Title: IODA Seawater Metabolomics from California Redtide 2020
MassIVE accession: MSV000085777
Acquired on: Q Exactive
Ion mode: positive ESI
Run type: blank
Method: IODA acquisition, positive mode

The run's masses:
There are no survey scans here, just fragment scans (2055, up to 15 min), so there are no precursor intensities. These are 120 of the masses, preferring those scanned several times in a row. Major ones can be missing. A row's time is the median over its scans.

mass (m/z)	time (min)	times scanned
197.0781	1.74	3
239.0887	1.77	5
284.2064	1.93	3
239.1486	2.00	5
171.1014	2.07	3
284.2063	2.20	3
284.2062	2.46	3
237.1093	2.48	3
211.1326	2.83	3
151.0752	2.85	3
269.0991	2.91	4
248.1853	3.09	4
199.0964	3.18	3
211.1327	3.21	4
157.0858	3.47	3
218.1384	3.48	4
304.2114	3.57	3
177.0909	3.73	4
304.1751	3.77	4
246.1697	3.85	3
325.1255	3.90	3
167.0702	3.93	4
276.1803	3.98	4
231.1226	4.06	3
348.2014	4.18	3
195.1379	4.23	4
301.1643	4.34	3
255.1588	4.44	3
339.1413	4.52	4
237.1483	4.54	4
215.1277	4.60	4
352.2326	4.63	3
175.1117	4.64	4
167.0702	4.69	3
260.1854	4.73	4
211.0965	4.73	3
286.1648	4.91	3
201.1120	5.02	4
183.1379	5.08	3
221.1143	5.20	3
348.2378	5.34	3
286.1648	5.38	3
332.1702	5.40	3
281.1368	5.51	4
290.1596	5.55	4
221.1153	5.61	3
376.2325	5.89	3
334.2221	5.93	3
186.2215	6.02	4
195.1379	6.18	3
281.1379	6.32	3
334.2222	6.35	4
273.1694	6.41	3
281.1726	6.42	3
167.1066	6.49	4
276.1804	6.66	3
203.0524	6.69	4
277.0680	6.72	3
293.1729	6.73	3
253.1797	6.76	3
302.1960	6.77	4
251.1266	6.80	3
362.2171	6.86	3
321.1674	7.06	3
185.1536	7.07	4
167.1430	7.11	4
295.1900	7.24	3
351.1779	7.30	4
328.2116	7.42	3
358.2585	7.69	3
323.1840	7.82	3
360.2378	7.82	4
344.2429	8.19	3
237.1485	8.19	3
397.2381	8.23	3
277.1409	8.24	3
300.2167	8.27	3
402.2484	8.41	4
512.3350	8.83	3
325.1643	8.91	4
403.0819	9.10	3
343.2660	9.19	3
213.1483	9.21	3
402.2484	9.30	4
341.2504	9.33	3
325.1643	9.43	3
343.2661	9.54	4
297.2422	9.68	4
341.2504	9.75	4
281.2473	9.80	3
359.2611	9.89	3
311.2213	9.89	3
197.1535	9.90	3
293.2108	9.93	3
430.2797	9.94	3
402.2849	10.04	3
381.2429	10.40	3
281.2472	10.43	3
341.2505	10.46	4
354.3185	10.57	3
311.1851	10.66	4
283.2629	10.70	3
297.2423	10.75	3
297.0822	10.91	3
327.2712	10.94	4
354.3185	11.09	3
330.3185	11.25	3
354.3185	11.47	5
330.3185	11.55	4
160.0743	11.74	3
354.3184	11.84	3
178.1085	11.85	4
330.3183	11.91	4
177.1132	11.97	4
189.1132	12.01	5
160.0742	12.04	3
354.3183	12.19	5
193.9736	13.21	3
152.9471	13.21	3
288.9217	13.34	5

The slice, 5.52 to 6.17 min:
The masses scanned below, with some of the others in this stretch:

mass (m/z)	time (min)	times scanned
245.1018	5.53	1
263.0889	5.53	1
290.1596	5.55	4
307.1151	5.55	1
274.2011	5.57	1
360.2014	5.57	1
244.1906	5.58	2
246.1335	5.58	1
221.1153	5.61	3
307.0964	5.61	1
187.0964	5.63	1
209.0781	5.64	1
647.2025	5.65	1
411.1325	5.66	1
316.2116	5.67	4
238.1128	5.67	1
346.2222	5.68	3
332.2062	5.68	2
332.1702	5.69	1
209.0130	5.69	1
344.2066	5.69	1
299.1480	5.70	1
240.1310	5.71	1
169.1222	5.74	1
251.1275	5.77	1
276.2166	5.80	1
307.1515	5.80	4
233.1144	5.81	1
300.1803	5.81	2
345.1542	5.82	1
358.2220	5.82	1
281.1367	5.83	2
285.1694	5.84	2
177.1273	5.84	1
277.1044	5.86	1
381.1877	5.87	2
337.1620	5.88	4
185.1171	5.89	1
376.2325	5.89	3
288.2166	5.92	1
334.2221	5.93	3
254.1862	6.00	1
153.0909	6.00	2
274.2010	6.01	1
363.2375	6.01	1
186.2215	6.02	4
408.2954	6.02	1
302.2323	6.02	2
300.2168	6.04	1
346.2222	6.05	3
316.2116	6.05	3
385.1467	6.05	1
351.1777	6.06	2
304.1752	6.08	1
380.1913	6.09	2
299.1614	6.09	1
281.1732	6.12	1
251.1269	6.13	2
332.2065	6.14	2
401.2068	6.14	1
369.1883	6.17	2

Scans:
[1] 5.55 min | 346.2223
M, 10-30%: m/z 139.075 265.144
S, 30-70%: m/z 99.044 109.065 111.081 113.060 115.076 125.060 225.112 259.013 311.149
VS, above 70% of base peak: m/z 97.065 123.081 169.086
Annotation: C17H32NO6+; most likely C17H28O6 as [M+NH4]+. No structure assigned. This scan alone may not settle the call. (p = 0.81).
Peak assignments: m/z 265.144 C15H21O4+ | m/z 169.086 C9H13O3+ (loss of C8H19NO3) | m/z 139.075 C8H11O2+ | m/z 125.060 C7H9O2+ | m/z 115.076 C6H11O2+ | m/z 113.060 C6H9O2+ | m/z 111.081 C7H11O+ | m/z 109.065 C7H9O+ | m/z 99.044 C5H7O2+ | m/z 97.065 C6H9O+

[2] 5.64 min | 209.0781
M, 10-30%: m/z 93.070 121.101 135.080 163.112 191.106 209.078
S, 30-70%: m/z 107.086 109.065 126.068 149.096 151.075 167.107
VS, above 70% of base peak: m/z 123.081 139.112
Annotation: Tentative composition C9H14NaO4+. (p = 0.79).
Peak assignments: m/z 209.078 precursor | m/z 151.075 C9H11O2+ | m/z 109.065 C7H9O+ (loss of C2H5NaO3) | m/z 107.086 C8H11+ (loss of CH3NaO4) | m/z 93.070 C7H9+ (loss of C2H5NaO4)

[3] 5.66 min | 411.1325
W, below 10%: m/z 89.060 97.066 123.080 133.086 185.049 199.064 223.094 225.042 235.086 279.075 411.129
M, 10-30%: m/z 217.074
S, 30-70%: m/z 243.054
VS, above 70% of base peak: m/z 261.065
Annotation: Likely metal adduct ion. (p = 0.69)

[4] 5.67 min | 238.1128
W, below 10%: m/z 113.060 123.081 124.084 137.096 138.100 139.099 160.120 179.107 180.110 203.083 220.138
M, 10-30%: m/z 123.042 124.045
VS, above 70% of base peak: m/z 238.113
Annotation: Unassigned.

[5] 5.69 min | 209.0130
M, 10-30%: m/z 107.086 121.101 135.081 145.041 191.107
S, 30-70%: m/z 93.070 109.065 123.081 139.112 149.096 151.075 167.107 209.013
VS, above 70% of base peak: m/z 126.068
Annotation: Tentative composition C8H11Cl2O2+. (p = 0.81).
Peak assignments: m/z 209.013 precursor | m/z 145.041 C7H10ClO+ (loss of CHClO) | m/z 109.065 C7H9O+ (loss of CH2Cl2O) | m/z 107.086 C8H11+ (loss of Cl2O2) | m/z 93.070 C7H9+ (loss of CH2Cl2O2)

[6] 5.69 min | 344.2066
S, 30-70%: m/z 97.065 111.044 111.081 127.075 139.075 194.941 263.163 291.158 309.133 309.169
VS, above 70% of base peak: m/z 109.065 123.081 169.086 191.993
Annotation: Tentative composition C17H30NO6+. (p = 0.80).
Peak assignments: m/z 169.086 C9H13O3+ (loss of C8H17NO3) | m/z 139.075 C8H11O2+ | m/z 127.075 C7H11O2+ | m/z 111.081 C7H11O+ | m/z 111.044 C6H7O2+ | m/z 109.065 C7H9O+ | m/z 97.065 C6H9O+

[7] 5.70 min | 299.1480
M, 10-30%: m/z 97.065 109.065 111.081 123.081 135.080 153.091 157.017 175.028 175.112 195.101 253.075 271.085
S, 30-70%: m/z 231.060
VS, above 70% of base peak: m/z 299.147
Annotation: Mass differences fit C6H10O4 to 153.091. By mass alone: 109.065 C7H9O+, 97.065 C6H9O+.

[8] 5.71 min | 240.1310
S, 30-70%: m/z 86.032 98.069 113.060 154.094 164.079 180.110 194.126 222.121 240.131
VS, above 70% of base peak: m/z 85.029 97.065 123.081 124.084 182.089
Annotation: The ion is C13H19O4+. What was isolated is the M+1 isotope of that ion.

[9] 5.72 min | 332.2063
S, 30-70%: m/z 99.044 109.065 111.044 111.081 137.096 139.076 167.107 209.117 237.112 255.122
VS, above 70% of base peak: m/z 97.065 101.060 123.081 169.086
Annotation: Formula candidates: C16H30NO6+, score 0.85. If C16H30NO6+: assigned ions: 237.112 C13H17O4+, 169.086 C9H13O3+, 167.107 C10H15O2+, 139.076 C8H11O2+, 111.081 C7H11O+, 111.044 C6H7O2+, 109.065 C7H9O+, 101.060 C5H9O2+, 99.044 C5H7O2+, 97.065 C6H9O+.

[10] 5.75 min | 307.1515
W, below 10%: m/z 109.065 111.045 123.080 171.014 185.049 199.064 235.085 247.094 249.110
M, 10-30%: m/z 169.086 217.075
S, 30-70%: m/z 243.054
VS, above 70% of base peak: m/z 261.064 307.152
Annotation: C15H24NaO5+; most likely C15H24O5 as [M+Na]+. No structure assigned.

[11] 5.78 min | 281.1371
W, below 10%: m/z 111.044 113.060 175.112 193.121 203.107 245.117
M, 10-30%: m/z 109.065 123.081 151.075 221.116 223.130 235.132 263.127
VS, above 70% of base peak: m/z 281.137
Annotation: Mass differences fit H2O to 263.127, 2 H2O to 245.117, CH2O2 to 235.132, C2H4O2 to 221.116. By mass alone: 111.044 C6H7O2+, 109.065 C7H9O+.

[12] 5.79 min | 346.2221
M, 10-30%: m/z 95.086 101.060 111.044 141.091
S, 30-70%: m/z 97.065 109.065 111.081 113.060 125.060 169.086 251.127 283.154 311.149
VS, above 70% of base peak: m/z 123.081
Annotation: C17H32NO6+; most likely C17H28O6 as [M+NH4]+. No structure assigned. (p = 0.86).
Peak assignments: m/z 283.154 C15H23O5+ | m/z 169.086 C9H13O3+ (loss of C8H19NO3) | m/z 141.091 C8H13O2+ | m/z 125.060 C7H9O2+ | m/z 113.060 C6H9O2+ | m/z 111.081 C7H11O+ | m/z 111.044 C6H7O2+ | m/z 109.065 C7H9O+ | m/z 101.060 C5H9O2+ | m/z 97.065 C6H9O+ | m/z 95.086 C7H11+

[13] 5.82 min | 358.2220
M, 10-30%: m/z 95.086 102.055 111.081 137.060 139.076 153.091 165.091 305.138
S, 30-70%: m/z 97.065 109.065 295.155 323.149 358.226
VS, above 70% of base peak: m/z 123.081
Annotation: Tentative composition C18H32NO6+. (p = 0.59).
Peak assignments: m/z 358.226 precursor | m/z 295.155 C16H23O5+ | m/z 165.091 C10H13O2+ (loss of C8H19NO4) | m/z 153.091 C9H13O2+ | m/z 139.076 C8H11O2+ | m/z 137.060 C8H9O2+ | m/z 111.081 C7H11O+ | m/z 109.065 C7H9O+ | m/z 102.055 C4H8NO2+ | m/z 97.065 C6H9O+ | m/z 95.086 C7H11+

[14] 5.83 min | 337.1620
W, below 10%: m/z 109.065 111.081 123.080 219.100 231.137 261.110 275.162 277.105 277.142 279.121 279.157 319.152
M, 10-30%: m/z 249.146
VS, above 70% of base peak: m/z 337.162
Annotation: C16H26NaO6+; most likely C16H26O6 as [M+Na]+. No structure assigned. (p = 0.89).
Peak assignments: m/z 337.162 precursor | m/z 319.152 C16H24NaO5+ (loss of H2O) | m/z 279.157 C14H24NaO4+ (loss of C2H2O2) | m/z 279.121 C13H20NaO5+ (loss of C3H6O) | m/z 277.142 C14H22NaO4+ (loss of C2H4O2) | m/z 277.105 C13H18NaO5+ (loss of C3H8O) | m/z 275.162 C15H24NaO3+ (loss of CH2O3) | m/z 261.110 C13H18NaO4+ (loss of C3H8O2) | m/z 249.146 C13H22NaO3+ (loss of C3H4O3) | m/z 231.137 C13H20NaO2+ (loss of C3H6O4) | m/z 219.100 C11H16NaO3+ (loss of C5H10O3) | m/z 111.081 C7H11O+ | m/z 109.065 C7H9O+

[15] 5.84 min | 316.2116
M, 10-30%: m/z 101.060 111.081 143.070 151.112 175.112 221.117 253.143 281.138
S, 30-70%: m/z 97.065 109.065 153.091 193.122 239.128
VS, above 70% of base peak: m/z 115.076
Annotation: Tentative composition C16H30NO5+. (p = 0.84).
Peak assignments: m/z 253.143 C14H21O4+ | m/z 239.128 C13H19O4+ | m/z 221.117 C13H17O3+ | m/z 153.091 C9H13O2+ (loss of C7H17NO3) | m/z 151.112 C10H15O+ (loss of C6H15NO4) | m/z 143.070 C7H11O3+ (loss of C9H19NO2) | m/z 115.076 C6H11O2+ | m/z 111.081 C7H11O+ | m/z 109.065 C7H9O+ | m/z 101.060 C5H9O2+ | m/z 97.065 C6H9O+

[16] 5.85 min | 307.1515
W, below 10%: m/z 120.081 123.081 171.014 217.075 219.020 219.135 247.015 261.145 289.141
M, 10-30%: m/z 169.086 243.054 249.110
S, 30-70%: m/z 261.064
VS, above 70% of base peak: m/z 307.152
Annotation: Mass differences fit H2O to 289.141. By mass alone: 120.081 C8H10N+.

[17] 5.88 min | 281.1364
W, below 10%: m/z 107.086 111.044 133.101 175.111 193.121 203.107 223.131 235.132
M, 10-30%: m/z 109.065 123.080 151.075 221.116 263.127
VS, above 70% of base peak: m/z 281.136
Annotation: Mass differences fit H2O to 263.127, CH2O2 to 235.132, C2H4O2 to 221.116. By mass alone: 111.044 C6H7O2+, 109.065 C7H9O+, 107.086 C8H11+.

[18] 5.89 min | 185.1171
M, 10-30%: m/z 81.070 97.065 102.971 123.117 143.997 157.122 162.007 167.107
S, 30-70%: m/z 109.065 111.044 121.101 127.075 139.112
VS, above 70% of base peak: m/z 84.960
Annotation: C10H17O3+; most likely C10H16O3 as [M+H]+. No structure assigned. (p = 0.73).
Peak assignments: m/z 167.107 C10H15O2+ (loss of H2O) | m/z 157.122 C9H17O2+ (loss of CO) | m/z 139.112 C9H15O+ (loss of CH2O2) | m/z 127.075 C7H11O2+ (loss of C3H6O) | m/z 123.117 C9H15+ (loss of CH2O3) | m/z 111.044 C6H7O2+ (loss of C4H10O) | m/z 109.065 C7H9O+ (loss of C3H8O2) | m/z 97.065 C6H9O+ (loss of C4H8O2) | m/z 81.070 C6H9+ (loss of C4H8O3)

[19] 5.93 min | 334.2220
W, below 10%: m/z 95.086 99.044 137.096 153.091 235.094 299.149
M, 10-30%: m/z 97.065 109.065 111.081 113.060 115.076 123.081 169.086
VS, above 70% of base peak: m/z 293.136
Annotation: Tentative composition C16H32NO6+. Some main peaks are unassigned, so the spectrum may be mixed.

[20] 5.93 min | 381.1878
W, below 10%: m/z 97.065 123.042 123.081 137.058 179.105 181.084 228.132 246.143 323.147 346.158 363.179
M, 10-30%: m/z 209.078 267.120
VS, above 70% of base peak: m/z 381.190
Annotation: C18H30NaO7+; most likely C18H30O7 as [M+Na]+. No structure assigned. (p = 0.89).
Peak assignments: m/z 381.190 precursor | m/z 363.179 C18H28NaO6+ (loss of H2O) | m/z 323.147 C15H24NaO6+ (loss of C3H6O) | m/z 209.078 C9H14NaO4+ (loss of C9H16O3) | m/z 181.084 C8H14NaO3+ | m/z 179.105 C9H16NaO2+ | m/z 137.058 C6H10NaO2+ | m/z 123.042 C5H8NaO2+ | m/z 97.065 C6H9O+

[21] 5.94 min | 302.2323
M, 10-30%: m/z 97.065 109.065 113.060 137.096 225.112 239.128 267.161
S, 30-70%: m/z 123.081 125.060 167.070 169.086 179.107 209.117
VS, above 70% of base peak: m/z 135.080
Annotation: Tentative composition C16H32NO4+. (p = 0.72).
Peak assignments: m/z 125.060 C7H9O2+ | m/z 113.060 C6H9O2+ (loss of C10H23NO2) | m/z 109.065 C7H9O+ | m/z 97.065 C6H9O+

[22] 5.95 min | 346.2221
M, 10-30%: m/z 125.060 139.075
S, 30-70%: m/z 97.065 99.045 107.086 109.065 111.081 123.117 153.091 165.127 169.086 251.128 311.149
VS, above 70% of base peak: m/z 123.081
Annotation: Tentative composition C17H32NO6+. (p = 0.77).
Peak assignments: m/z 251.128 C14H19O4+ | m/z 169.086 C9H13O3+ (loss of C8H19NO3) | m/z 165.127 C11H17O+ (loss of C6H15NO5) | m/z 153.091 C9H13O2+ (loss of C8H19NO4) | m/z 139.075 C8H11O2+ | m/z 125.060 C7H9O2+ | m/z 123.117 C9H15+ | m/z 111.081 C7H11O+ | m/z 109.065 C7H9O+ | m/z 107.086 C8H11+ | m/z 99.045 C5H7O2+ | m/z 97.065 C6H9O+

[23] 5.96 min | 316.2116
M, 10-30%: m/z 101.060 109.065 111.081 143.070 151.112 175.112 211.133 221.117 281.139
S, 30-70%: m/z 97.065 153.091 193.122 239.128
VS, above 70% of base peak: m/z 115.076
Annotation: Tentative composition C16H30NO5+. (p = 0.84).
Peak assignments: m/z 239.128 C13H19O4+ | m/z 221.117 C13H17O3+ | m/z 211.133 C12H19O3+ (loss of C4H11NO2) | m/z 153.091 C9H13O2+ (loss of C7H17NO3) | m/z 151.112 C10H15O+ (loss of C6H15NO4) | m/z 143.070 C7H11O3+ (loss of C9H19NO2) | m/z 115.076 C6H11O2+ | m/z 111.081 C7H11O+ | m/z 109.065 C7H9O+ | m/z 101.060 C5H9O2+ | m/z 97.065 C6H9O+

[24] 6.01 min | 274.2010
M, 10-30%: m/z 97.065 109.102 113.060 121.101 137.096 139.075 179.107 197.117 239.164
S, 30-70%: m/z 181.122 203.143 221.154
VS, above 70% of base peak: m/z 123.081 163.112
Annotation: C14H28NO4+; most likely C14H24O4 as [M+NH4]+. No structure assigned. (p = 0.89).
Peak assignments: m/z 239.164 C14H23O3+ (loss of H2O + NH3) | m/z 221.154 C14H21O2+ (loss of 2 H2O + NH3) | m/z 203.143 C14H19O+ | m/z 197.117 C11H17O3+ | m/z 181.122 C11H17O2+ | m/z 179.107 C11H15O2+ | m/z 163.112 C11H15O+ | m/z 139.075 C8H11O2+ | m/z 113.060 C6H9O2+ (loss of C8H19NO2) | m/z 109.102 C8H13+ (loss of C6H15NO4) | m/z 97.065 C6H9O+ (loss of C8H19NO3)

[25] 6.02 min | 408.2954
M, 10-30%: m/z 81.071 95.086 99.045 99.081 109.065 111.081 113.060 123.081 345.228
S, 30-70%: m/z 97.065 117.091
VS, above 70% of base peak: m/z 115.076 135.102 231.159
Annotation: Tentative composition C20H42NO7+. (p = 0.77).
Peak assignments: m/z 345.228 C18H33O6+ | m/z 231.159 C12H23O4+ (loss of C8H19NO3) | m/z 135.102 C6H15O3+ | m/z 117.091 C6H13O2+ | m/z 115.076 C6H11O2+ | m/z 113.060 C6H9O2+ | m/z 111.081 C7H11O+ | m/z 109.065 C7H9O+ | m/z 99.081 C6H11O+ | m/z 99.045 C5H7O2+ | m/z 97.065 C6H9O+ | m/z 95.086 C7H11+ | m/z 81.071 C6H9+

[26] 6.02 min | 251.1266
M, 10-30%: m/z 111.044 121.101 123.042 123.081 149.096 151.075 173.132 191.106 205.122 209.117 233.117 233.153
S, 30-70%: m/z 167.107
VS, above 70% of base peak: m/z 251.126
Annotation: C12H20NaO4+; most likely C12H20O4 as [M+Na]+. No structure assigned. (p = 0.73).
Peak assignments: m/z 251.126 precursor | m/z 209.117 C12H17O3+ | m/z 191.106 C12H15O2+ | m/z 167.107 C10H15O2+ (loss of C2H5NaO2) | m/z 151.075 C9H11O2+ | m/z 149.096 C10H13O+ | m/z 123.042 C5H8NaO2+ (loss of C7H12O2) | m/z 111.044 C6H7O2+ (loss of C6H13NaO2)

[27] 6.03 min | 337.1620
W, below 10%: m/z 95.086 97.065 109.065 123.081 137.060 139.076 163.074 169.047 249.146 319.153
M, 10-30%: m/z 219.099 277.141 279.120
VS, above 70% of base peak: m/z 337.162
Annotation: Tentative composition C16H26NaO6+. (p = 0.56).
Peak assignments: m/z 337.162 precursor | m/z 319.153 C16H24NaO5+ (loss of H2O) | m/z 277.141 C14H22NaO4+ (loss of C2H4O2) | m/z 219.099 C11H16NaO3+ (loss of C5H10O3) | m/z 169.047 C6H10NaO4+ (loss of C10H16O2) | m/z 163.074 C8H12NaO2+ (loss of C8H14O4) | m/z 139.076 C8H11O2+ (loss of C8H15NaO4) | m/z 137.060 C8H9O2+ | m/z 109.065 C7H9O+ | m/z 97.065 C6H9O+ | m/z 95.086 C7H11+

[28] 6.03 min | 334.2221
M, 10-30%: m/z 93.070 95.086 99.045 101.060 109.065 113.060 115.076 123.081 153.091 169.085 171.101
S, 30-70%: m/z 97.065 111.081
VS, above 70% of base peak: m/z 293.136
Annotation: Tentative composition C16H32NO6+. (p = 0.66).
Peak assignments: m/z 171.101 C9H15O3+ (loss of C7H17NO3) | m/z 153.091 C9H13O2+ | m/z 115.076 C6H11O2+ | m/z 113.060 C6H9O2+ | m/z 111.081 C7H11O+ | m/z 109.065 C7H9O+ | m/z 101.060 C5H9O2+ | m/z 99.045 C5H7O2+ | m/z 97.065 C6H9O+ | m/z 95.086 C7H11+ | m/z 93.070 C7H9+

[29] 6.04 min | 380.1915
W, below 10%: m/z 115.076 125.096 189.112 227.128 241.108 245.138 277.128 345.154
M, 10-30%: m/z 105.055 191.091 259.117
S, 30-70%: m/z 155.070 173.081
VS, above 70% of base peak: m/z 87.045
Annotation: Tentatively CC(O)CC(=O)OC(C)CC(=O)OC(C)CC(=O)OC(C)CC(=O)O or a related isomer (C16H26O9, [M+NH4]+). (p = 0.51).
Chance of each structure for C16H26O9 [M+NH4]+: 0.33 CC(O)CC(=O)OC(C)CC(=O)OC(C)CC(=O)OC(C)CC(=O)O | 0.67 other
Peak assignments: m/z 345.154 C16H25O8+ (loss of H2O + NH3) | m/z 277.128 C12H21O7+ (loss of C4H9NO2) | m/z 259.117 C12H19O6+ (loss of C4H11NO3) | m/z 245.138 C12H21O5+ (loss of C4H9NO4) | m/z 227.128 C12H19O4+ (loss of C4H11NO5) | m/z 191.091 C8H15O5+ (loss of C8H15NO4) | m/z 189.112 C9H17O4+ (loss of C7H13NO5) | m/z 173.081 C8H13O4+ | m/z 155.070 C8H11O3+ | m/z 125.096 C8H13O+ | m/z 115.076 C6H11O2+ | m/z 105.055 C4H9O3+ | m/z 87.045 C4H7O2+

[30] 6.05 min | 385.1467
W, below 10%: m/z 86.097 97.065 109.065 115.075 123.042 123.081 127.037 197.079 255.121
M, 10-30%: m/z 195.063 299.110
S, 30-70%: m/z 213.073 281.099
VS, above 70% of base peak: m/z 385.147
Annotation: Appears at about the same time as scan 29, and the two masses fit one molecule, C16H26O9, as [M+NH4]+ there and [M+Na]+ here. Likely CC(O)CC(=O)OC(C)CC(=O)OC(C)CC(=O)OC(C)CC(=O)O (C16H26O9, [M+Na]+). (p = 0.77).
Chance of each structure for C16H26O9 [M+Na]+: 0.77 CC(O)CC(=O)OC(C)CC(=O)OC(C)CC(=O)OC(C)CC(=O)O | 0.23 other
Peak assignments: m/z 385.147 precursor | m/z 299.110 C12H20NaO7+ (loss of C4H6O2) | m/z 281.099 C12H18NaO6+ (loss of C4H8O3) | m/z 255.121 C11H20NaO5+ (loss of C5H6O4) | m/z 213.073 C8H14NaO5+ (loss of C8H12O4) | m/z 197.079 C8H14NaO4+ (loss of C8H12O5) | m/z 195.063 C8H12NaO4+ (loss of C8H14O5) | m/z 127.037 C4H8NaO3+ | m/z 123.042 C5H8NaO2+ | m/z 115.075 C6H11O2+ | m/z 109.065 C7H9O+ | m/z 97.065 C6H9O+

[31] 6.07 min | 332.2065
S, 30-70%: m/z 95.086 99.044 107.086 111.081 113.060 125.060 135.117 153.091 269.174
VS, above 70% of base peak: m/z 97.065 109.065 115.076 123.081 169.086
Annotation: C16H30NO6+; most likely C16H26O6 as [M+NH4]+. No structure assigned. (p = 0.85).
Peak assignments: m/z 169.086 C9H13O3+ (loss of C7H17NO3) | m/z 153.091 C9H13O2+ (loss of C7H17NO4) | m/z 135.117 C10H15+ (loss of C6H15NO6) | m/z 125.060 C7H9O2+ | m/z 115.076 C6H11O2+ | m/z 113.060 C6H9O2+ | m/z 111.081 C7H11O+ | m/z 109.065 C7H9O+ | m/z 107.086 C8H11+ | m/z 99.044 C5H7O2+ | m/z 97.065 C6H9O+ | m/z 95.086 C7H11+

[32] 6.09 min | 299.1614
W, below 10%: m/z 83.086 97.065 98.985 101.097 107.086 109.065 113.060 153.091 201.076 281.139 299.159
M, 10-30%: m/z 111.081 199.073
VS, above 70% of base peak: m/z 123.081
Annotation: [M+H]+ of C12H27O6P; best candidate, uncertain: Bis(2-butoxyethyl) hydrogen phosphate, CCCCOCCOP(=O)(O)OCCOCCCC. This scan alone may not settle the call. (p = 0.56).
Chance of each structure for C12H27O6P [M+H]+: 0.56 Bis(2-butoxyethyl) hydrogen phosphate, CCCCOCCOP(=O)(O)OCCOCCCC | 0.44 other
Peak assignments: m/z 199.073 C6H16O5P+ (loss of C6H12O) | m/z 153.091 C9H13O2+ | m/z 113.060 C6H9O2+ | m/z 111.081 C7H11O+ | m/z 109.065 C7H9O+ | m/z 107.086 C8H11+ | m/z 101.097 C6H13O+ (loss of C6H15O5P) | m/z 98.985 H4O4P+ | m/z 97.065 C6H9O+ | m/z 83.086 C6H11+

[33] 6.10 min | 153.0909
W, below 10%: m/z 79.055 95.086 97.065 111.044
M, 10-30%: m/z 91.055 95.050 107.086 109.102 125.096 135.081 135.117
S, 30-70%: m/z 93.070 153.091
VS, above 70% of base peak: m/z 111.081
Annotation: The ion is C9H13O2+. (p = 1.00).
Peak assignments: m/z 153.091 precursor | m/z 125.096 C8H13O+ (loss of CO) | m/z 111.081 C7H11O+ (loss of C2H2O) | m/z 111.044 C6H7O2+ (loss of C3H6) | m/z 109.102 C8H13+ (loss of CO2) | m/z 107.086 C8H11+ (loss of CH2O2) | m/z 97.065 C6H9O+ (loss of C3H4O) | m/z 95.086 C7H11+ (loss of C2H2O2) | m/z 95.050 C6H7O+ (loss of C3H6O) | m/z 93.070 C7H9+ (loss of C2H4O2) | m/z 91.055 C7H7+ (loss of C2H6O2) | m/z 79.055 C6H7+ (loss of C3H6O2)

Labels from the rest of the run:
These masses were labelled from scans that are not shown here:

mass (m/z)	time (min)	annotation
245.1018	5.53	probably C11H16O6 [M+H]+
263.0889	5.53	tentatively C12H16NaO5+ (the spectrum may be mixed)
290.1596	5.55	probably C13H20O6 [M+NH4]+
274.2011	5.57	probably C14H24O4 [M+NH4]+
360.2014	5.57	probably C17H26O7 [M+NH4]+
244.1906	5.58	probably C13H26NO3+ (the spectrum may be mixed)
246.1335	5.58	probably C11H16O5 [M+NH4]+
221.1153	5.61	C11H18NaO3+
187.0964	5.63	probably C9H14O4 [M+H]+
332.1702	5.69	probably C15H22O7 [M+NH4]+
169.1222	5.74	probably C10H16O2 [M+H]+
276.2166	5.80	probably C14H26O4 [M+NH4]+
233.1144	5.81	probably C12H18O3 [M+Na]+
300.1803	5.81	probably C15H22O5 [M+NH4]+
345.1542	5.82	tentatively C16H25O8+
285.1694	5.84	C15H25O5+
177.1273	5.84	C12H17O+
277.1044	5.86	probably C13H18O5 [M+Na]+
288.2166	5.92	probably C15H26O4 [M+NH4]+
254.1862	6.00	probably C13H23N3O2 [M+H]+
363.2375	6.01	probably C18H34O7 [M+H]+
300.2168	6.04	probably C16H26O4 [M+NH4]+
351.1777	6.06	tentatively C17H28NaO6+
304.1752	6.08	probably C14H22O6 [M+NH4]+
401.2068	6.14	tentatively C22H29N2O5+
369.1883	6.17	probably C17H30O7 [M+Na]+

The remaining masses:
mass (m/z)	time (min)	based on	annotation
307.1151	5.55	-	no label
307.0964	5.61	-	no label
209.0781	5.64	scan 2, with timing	probably [M+Na]+ of the molecule that gives 187.0964 (C9H14O4)
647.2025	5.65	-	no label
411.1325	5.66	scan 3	probably a metal adduct ion
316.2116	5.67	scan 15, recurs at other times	tentatively C16H30NO5+ (perhaps background, or a peak's tail)
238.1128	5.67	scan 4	no label
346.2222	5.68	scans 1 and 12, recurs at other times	probably C17H28O6 [M+NH4]+ (perhaps background, or a peak's tail)
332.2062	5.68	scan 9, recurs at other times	no label (perhaps background, or a peak's tail)
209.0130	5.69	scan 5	tentatively C8H11Cl2O2+
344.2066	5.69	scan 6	tentatively C17H30NO6+
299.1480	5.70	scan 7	no label
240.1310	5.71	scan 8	perhaps an isotope peak of C13H19O4+
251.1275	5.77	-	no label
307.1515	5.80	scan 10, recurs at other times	probably C15H24O5 [M+Na]+ (perhaps background, or a peak's tail)
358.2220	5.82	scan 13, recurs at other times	tentatively C18H32NO6+ (perhaps background, or a peak's tail)
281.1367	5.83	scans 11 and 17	no label
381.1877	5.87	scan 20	probably C18H30O7 [M+Na]+
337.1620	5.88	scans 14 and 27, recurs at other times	probably C16H26O6 [M+Na]+ (perhaps background, or a peak's tail)
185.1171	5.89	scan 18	probably C10H16O3 [M+H]+
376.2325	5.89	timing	probably [M+NH4]+ of the molecule that gives 381.1877 (C18H30O7)
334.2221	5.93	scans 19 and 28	tentatively C16H32NO6+ (the spectrum may be mixed)
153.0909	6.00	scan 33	C9H13O2+
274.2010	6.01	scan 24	probably C14H24O4 [M+NH4]+
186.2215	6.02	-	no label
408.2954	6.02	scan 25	tentatively C20H42NO7+
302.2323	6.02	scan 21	tentatively C16H32NO4+
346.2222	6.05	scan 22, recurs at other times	tentatively C17H32NO6+ (perhaps background, or a peak's tail)
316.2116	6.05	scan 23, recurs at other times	tentatively C16H30NO5+ (perhaps background, or a peak's tail)
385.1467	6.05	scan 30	likely CC(O)CC(=O)OC(C)CC(=O)OC(C)CC(=O)OC(C)CC(=O)O, C16H26O9 [M+Na]+
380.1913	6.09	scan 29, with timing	probably [M+NH4]+ of the molecule that gives 385.1467 (C16H26O9)
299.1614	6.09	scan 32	tentatively Bis(2-butoxyethyl) hydrogen phosphate, C12H27O6P [M+H]+, usually a lab contaminant
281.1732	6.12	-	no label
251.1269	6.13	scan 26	probably C12H20O4 [M+Na]+
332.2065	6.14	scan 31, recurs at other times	probably C16H26O6 [M+NH4]+ (perhaps background, or a peak's tail)

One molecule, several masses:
- At 5.63 min, 2 masses probably come from one molecule, C9H14O4: 187.0964 [M+H]+ and 209.0781 [M+Na]+.
- At 5.87 min, 2 masses probably come from one molecule, C18H30O7: 381.1877 [M+Na]+ and 376.2325 [M+NH4]+.
- At 6.05 min, 2 masses probably come from one molecule, likely CC(O)CC(=O)OC(C)CC(=O)OC(C)CC(=O)OC(C)CC(=O)O (C16H26O9): 385.1467 [M+Na]+ and 380.1913 [M+NH4]+.